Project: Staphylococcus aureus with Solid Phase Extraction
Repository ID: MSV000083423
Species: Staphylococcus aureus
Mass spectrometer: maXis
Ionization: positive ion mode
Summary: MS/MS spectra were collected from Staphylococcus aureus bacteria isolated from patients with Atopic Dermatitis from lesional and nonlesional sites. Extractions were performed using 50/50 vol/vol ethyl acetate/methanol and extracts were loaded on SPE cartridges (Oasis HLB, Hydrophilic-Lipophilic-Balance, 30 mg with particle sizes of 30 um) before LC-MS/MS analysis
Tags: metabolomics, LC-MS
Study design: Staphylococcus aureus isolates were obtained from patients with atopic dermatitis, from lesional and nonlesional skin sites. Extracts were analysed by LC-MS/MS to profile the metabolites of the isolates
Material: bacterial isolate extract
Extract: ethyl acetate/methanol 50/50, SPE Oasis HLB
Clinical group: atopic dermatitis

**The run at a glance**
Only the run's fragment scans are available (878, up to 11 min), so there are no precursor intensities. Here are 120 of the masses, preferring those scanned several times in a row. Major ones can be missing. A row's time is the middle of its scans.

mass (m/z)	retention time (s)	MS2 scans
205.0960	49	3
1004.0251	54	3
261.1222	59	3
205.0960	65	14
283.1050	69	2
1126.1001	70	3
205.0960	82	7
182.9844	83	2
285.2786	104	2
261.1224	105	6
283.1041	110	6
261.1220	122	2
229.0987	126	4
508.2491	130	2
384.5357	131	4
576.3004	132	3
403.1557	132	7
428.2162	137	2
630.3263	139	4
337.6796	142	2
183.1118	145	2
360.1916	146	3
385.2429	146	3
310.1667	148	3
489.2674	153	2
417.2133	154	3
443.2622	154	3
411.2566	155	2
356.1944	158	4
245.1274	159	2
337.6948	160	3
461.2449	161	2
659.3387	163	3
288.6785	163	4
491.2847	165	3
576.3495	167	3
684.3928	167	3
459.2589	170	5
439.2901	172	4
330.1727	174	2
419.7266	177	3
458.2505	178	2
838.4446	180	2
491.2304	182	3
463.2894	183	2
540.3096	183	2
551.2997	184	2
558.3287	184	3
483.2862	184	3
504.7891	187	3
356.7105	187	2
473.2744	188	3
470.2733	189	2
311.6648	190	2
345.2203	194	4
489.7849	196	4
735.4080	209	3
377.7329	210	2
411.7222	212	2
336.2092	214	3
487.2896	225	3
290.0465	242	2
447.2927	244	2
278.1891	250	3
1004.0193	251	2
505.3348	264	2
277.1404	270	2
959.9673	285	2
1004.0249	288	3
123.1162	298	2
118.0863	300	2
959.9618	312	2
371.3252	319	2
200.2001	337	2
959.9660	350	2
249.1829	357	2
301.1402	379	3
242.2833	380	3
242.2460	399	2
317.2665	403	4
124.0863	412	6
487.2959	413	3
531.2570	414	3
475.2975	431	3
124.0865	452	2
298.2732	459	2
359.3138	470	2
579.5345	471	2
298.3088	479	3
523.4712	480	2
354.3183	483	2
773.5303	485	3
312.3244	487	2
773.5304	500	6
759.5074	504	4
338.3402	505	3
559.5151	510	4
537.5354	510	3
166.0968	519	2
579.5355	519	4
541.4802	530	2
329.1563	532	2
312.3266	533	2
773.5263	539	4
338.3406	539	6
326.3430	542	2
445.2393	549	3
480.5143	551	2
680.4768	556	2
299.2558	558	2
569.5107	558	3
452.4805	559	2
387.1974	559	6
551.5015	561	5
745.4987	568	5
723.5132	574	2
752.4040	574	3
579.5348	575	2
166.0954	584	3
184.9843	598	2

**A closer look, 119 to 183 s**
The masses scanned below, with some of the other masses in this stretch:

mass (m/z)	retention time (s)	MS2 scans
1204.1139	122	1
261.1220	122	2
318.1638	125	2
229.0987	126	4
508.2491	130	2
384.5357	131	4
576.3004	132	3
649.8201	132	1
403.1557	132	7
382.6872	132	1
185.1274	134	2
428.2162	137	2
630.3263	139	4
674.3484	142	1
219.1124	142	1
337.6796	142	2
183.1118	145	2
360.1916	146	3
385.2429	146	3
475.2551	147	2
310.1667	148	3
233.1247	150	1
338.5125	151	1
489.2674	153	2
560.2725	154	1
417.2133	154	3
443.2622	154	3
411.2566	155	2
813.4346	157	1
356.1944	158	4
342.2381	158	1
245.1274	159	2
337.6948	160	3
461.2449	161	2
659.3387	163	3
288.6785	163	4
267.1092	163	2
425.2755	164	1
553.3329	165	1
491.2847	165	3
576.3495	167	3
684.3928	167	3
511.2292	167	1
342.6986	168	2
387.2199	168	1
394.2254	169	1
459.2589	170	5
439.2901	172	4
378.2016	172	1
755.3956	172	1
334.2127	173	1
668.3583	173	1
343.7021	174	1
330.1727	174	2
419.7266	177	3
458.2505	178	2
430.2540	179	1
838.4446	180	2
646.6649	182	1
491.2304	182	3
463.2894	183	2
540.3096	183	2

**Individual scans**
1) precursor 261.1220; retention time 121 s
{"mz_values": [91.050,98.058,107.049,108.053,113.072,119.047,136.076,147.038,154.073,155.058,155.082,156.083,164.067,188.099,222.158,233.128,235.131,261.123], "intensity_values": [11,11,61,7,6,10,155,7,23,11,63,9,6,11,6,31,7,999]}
C14H16N2O3, [M+H]+: cyclo(tyrosyl-prolyl) or an isomer (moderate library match). O=C1C(Cc2ccc(O)cc2)N=C(O)C2CCCN12. (Organic acids and derivatives > Carboxylic acids and derivatives)

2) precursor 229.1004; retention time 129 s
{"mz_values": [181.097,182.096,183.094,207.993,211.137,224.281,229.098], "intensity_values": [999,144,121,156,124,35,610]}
C10H17N2O2S+; most likely C10H16N2O2S as [M+H]+. No structure assigned. (p = 0.96).
Chance of each structure for C10H16N2O2S [M+H]+:
  35% cyclo(methionylpropyl), CSCCC1NC(=O)C2CCCN2C1=O
  3% CSCCc1ncc(C(C)C)n(O)c1=O
  62% none of these

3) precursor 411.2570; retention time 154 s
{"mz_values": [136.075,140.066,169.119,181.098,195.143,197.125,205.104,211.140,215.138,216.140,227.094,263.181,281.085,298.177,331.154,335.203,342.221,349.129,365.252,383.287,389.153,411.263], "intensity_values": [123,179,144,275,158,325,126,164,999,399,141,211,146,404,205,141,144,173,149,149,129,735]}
C20H35N4O5+; most likely C20H34N4O5 as [M+H]+. No structure assigned. A better scan would help confirm this. (p = 0.72)

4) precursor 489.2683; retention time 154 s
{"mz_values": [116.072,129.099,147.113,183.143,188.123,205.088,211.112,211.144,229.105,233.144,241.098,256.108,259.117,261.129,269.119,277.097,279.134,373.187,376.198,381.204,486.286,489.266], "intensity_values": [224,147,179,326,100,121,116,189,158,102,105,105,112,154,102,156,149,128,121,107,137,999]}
Tentative composition C25H37N4O6+. (p = 0.90) Class: Polypeptides. A better scan would help confirm this.

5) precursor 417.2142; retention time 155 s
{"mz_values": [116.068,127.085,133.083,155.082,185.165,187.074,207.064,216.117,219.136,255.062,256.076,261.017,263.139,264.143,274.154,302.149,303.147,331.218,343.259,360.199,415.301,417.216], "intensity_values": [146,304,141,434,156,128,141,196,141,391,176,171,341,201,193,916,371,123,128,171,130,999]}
C21H29N4O5+; most likely C21H28N4O5 as [M+H]+. No structure assigned. (p = 0.88). Class: Polypeptides. A better scan would help confirm this.
Chance of each structure for C21H28N4O5 [M+H]+:
  13% NCC(=O)N1CCCC1C(=O)NC(Cc1ccccc1)C(=O)N1CCCC1C(=O)O (in silico)
  87% none of these

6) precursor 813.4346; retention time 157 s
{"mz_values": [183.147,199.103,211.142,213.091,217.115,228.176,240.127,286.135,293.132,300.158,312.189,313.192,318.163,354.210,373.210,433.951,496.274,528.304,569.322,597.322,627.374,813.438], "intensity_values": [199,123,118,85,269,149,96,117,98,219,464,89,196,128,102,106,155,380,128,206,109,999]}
C36H61N8O13+; most likely C36H60N8O13 as [M+H]+. No structure assigned. A better scan would help confirm this. (p = 0.72)

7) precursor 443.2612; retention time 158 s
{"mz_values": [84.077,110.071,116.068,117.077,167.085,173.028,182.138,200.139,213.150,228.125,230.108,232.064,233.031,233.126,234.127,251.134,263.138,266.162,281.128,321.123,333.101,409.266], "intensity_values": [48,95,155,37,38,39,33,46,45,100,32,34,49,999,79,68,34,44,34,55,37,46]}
The ion is C22H36N4NaO4+. A better scan would help confirm this. (p = 0.94)

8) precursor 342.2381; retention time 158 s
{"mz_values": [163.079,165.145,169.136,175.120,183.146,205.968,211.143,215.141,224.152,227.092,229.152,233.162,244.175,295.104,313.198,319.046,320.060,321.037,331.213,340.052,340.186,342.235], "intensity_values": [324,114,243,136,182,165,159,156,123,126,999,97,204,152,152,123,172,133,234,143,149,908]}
Tentative composition C17H32N3O4+.

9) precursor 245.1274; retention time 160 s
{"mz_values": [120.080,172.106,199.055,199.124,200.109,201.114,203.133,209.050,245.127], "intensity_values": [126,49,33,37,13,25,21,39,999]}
Tentative composition C14H17N2O2+. (p = 0.68).
Chance of each structure for C14H16N2O2 [M+H]+:
  34% cyclo(L-Phe-D-Pro), O=C1NC(Cc2ccccc2)C(=O)N2CCCC12
  66% none of these

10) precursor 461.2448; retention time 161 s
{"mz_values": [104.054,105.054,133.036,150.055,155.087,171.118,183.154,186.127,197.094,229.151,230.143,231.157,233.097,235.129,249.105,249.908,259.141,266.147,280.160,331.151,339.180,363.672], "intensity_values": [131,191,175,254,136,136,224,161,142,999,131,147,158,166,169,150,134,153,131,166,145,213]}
Tentative composition C20H37N4O6S+. A better scan would help confirm this. (p = 0.71).
Chance of each structure for C20H36N4O6S [M+H]+:
  8% CCC(C)C(NC(=O)C1CCCN1C(=O)C(CCSC)NC(=O)C(N)C(C)O)C(=O)O (in silico)
  4% CSCCC(NC(=O)C(N)C(C)O)C(=O)N1CCCC1C(=O)NC(CC(C)C)C(=O)O (in silico)
  88% none of these

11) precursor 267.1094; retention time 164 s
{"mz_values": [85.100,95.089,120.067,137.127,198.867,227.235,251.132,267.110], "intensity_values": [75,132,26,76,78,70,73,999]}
Tentative composition C16H15N2O2+. A better scan would help confirm this.

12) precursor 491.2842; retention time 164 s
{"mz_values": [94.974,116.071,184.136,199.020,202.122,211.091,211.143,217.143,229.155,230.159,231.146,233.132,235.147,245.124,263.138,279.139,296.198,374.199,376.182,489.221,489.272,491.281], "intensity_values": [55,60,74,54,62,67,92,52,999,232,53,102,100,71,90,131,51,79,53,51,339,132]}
C25H39N4O6+; most likely C25H38N4O6 as [M+H]+. No structure assigned. A better scan would help confirm this. (p = 0.92).
Chance of each structure for C25H38N4O6 [M+H]+:
  25% tyrosyl-l-valyl-l-prolyl-l-leucine, CC(C)CC(NC(=O)C1CCCN1C(=O)C(NC(=O)C(N)Cc1ccc(O)cc1)C(C)C)C(=O)O
  6% CCC(C)C(NC(=O)C1CCCN1C(=O)C(NC(=O)C(N)Cc1ccc(O)cc1)C(C)C)C(=O)O (in silico)
  69% none of these

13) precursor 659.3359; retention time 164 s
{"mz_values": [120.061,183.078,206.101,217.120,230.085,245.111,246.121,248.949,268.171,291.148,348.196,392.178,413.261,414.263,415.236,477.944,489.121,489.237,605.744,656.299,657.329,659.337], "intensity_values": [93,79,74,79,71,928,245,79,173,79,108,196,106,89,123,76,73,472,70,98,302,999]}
Tentatively CC(NC(=O)C(N)C(C)C)C(=O)N1CCCC1C(=O)NC(Cc1ccccc1)C(=O)N1CCCC1C(=O)NC(CCC(=O)O)C(=O)O or a related isomer (C32H46N6O9, [M+H]+). (p = 0.59) Class: Carboxylic acids and derivatives. A better scan would help confirm this.

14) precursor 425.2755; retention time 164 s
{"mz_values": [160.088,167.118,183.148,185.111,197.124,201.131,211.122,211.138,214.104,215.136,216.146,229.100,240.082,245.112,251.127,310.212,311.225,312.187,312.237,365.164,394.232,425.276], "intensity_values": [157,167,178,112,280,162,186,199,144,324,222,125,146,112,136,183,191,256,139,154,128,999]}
C21H37N4O5+; most likely C21H36N4O5 as [M+H]+. No structure assigned. A better scan would help confirm this. (p = 0.84).
Chance of each structure for C21H36N4O5 [M+H]+:
  12% CC(C)CC(N)C(=O)N1CCCC1C(=O)NC(C(=O)N1CCCC1C(=O)O)C(C)C (in silico)
  3% CCC(C)C(N)C(=O)N1CCCC1C(=O)NC(C(=O)N1CCCC1C(=O)O)C(C)C (in silico)
  85% none of these

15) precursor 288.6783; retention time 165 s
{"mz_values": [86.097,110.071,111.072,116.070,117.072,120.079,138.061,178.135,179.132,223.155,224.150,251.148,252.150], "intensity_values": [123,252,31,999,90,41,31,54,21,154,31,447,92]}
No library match. Formula: undetermined. Low-mass fragments fit 86.097 C5H12N+.

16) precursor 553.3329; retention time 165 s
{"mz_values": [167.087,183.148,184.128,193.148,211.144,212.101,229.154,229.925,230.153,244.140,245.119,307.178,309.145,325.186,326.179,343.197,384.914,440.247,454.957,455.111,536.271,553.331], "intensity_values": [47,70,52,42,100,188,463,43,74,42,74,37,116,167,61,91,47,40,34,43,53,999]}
C26H45N6O7+; most likely C26H44N6O7 as [M+H]+. No structure assigned. (p = 0.93) Class: Peptidomimetics. A better scan would help confirm this.

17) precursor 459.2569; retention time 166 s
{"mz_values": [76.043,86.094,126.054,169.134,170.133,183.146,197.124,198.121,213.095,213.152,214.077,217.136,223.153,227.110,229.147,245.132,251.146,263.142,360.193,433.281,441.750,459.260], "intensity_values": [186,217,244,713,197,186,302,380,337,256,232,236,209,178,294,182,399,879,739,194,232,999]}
C24H35N4O5+; most likely C24H34N4O5 as [M+H]+. No structure assigned. A better scan would help confirm this. (p = 0.78).
Chance of each structure for C24H34N4O5 [M+H]+:
  17% CC(C)C(N)C(=O)N1CCCC1C(=O)N1CCCC1C(=O)NC(Cc1ccccc1)C(=O)O (in silico)
  83% none of these

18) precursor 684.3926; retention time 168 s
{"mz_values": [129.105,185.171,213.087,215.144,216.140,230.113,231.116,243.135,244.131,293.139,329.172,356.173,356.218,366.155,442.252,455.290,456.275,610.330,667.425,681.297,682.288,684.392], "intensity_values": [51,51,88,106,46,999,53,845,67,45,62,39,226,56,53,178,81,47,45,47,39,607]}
C31H54N7O10+; most likely C31H53N7O10 as [M+H]+. No structure assigned. (p = 0.88) Class: Carboxylic acids and derivatives.

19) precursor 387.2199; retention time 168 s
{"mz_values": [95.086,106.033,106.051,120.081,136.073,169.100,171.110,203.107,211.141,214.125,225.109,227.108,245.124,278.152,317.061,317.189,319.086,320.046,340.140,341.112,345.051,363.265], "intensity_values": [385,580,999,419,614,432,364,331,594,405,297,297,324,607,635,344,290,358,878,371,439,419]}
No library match. Formula: undetermined. Low-mass fragments fit 120.081 C8H10N+, 95.086 C7H11+.

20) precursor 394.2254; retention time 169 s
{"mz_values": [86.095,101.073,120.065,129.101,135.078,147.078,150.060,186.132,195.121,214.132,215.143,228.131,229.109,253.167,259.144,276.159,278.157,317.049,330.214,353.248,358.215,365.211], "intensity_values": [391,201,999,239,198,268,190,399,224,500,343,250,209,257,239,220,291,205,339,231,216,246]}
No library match. Formula: undetermined. Low-mass fragments fit 120.065 C4H10NO3+, 86.095 C5H12N+.

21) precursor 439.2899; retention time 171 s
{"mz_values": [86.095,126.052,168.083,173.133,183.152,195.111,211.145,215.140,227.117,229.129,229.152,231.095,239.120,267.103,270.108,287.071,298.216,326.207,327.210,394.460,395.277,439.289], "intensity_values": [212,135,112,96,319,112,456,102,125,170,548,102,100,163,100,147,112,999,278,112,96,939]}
Tentative composition C22H39N4O5+. (p = 0.64).
Chance of each structure for C22H38N4O5 [M+H]+:
  9% CC(C)CC(N)C(=O)N1CCCC1C(=O)N1CCCC1C(=O)NC(CC(C)C)C(=O)O
  5% CCC(C)C(NC(=O)C1CCCN1C(=O)C1CCCN1C(=O)C(N)CC(C)C)C(=O)O (in silico)
  4% CCC(C)C(N)C(=O)N1CCCC1C(=O)N1CCCC1C(=O)NC(C(=O)O)C(C)CC (in silico)
  82% none of these

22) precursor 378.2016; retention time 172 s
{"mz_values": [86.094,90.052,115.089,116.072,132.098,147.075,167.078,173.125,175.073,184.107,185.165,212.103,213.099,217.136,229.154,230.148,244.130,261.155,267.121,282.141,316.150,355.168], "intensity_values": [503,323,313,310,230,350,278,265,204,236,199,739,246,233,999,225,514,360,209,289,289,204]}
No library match. Formula: undetermined.

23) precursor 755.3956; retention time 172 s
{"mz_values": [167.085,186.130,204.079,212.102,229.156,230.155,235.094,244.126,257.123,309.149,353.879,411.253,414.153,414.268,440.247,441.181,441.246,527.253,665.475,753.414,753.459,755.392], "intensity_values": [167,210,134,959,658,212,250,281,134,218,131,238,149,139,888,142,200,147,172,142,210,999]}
C33H55N8O12+; most likely C33H54N8O12 as [M+H]+. No structure assigned. A better scan would help confirm this. (p = 0.82)

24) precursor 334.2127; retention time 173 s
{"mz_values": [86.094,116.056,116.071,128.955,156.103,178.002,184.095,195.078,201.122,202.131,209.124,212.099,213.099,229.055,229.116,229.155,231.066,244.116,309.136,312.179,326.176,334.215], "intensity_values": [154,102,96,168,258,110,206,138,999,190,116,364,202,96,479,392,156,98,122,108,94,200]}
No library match. Formula: undetermined. Low-mass fragments fit 156.103 C8H14NO2+, 116.071 C5H10NO2+, 86.094 C5H12N+.

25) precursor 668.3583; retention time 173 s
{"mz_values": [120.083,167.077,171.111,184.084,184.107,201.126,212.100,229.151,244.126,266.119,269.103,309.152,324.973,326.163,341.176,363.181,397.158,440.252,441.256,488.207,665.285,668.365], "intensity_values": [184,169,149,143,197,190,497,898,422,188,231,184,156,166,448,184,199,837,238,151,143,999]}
C30H50N7O10+; most likely C30H49N7O10 as [M+H]+. No structure assigned. (p = 0.89) Class: Peptidomimetics. A better scan would help confirm this.

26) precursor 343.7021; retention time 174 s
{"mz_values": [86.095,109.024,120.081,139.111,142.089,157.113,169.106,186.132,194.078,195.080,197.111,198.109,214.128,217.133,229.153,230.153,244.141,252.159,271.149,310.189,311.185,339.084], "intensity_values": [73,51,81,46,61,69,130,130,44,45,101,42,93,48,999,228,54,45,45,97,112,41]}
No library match. Formula: undetermined. Low-mass fragments fit 120.081 C8H10N+, 86.095 C5H12N+.

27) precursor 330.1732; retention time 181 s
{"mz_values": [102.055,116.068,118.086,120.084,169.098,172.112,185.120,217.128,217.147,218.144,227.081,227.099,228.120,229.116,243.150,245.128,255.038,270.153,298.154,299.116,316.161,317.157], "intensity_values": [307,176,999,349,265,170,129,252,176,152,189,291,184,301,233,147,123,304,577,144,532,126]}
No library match. Formula: undetermined. Precursor loses C2H4O2 to 270.153. Low-mass fragments fit 118.086 C5H12NO2+, 102.055 C4H8NO2+.

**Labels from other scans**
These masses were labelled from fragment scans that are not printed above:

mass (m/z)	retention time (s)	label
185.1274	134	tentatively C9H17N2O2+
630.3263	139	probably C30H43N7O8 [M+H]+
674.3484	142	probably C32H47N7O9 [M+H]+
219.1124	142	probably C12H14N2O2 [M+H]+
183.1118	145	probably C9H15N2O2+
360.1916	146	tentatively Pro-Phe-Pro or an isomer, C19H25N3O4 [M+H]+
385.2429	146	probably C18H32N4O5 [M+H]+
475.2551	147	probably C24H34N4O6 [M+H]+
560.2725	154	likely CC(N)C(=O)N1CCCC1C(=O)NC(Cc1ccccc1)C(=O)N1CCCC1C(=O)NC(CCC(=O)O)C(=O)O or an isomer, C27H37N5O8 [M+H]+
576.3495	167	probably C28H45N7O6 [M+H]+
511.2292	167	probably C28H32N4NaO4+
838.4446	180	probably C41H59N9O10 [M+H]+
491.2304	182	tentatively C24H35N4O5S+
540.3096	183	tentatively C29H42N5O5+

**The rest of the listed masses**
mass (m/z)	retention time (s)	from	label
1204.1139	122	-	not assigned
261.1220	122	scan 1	tentatively cyclo(tyrosyl-prolyl) or an isomer, C14H16N2O3 [M+H]+
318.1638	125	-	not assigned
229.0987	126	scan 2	probably C10H16N2O2S [M+H]+
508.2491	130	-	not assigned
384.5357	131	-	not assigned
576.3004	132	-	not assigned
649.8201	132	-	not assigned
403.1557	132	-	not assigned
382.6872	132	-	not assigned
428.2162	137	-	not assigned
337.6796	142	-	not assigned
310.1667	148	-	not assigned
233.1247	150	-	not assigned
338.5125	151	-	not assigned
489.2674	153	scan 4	tentatively C25H37N4O6+
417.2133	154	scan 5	probably C21H28N4O5 [M+H]+
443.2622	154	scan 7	probably C22H36N4NaO4+
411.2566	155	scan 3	probably C20H34N4O5 [M+H]+
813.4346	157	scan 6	probably C36H60N8O13 [M+H]+
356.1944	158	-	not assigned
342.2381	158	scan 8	tentatively C17H32N3O4+
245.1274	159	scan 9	tentatively C14H17N2O2+
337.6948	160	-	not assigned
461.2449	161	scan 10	tentatively C20H37N4O6S+
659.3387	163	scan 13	tentatively CC(NC(=O)C(N)C(C)C)C(=O)N1CCCC1C(=O)NC(Cc1ccccc1)C(=O)N1CCCC1C(=O)NC(CCC(=O)O)C(=O)O or an isomer, C32H46N6O9 [M+H]+
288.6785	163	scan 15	not assigned
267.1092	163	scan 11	tentatively C16H15N2O2+
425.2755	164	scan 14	probably C21H36N4O5 [M+H]+
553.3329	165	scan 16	probably C26H44N6O7 [M+H]+
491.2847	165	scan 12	probably C25H38N4O6 [M+H]+
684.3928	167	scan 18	probably C31H53N7O10 [M+H]+
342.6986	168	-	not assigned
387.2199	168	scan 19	not assigned
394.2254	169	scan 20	not assigned
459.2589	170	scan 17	probably C24H34N4O5 [M+H]+
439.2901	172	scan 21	tentatively C22H39N4O5+
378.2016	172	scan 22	not assigned
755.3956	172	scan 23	probably C33H54N8O12 [M+H]+
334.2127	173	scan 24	not assigned
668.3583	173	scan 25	probably C30H49N7O10 [M+H]+
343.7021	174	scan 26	not assigned
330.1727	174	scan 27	not assigned
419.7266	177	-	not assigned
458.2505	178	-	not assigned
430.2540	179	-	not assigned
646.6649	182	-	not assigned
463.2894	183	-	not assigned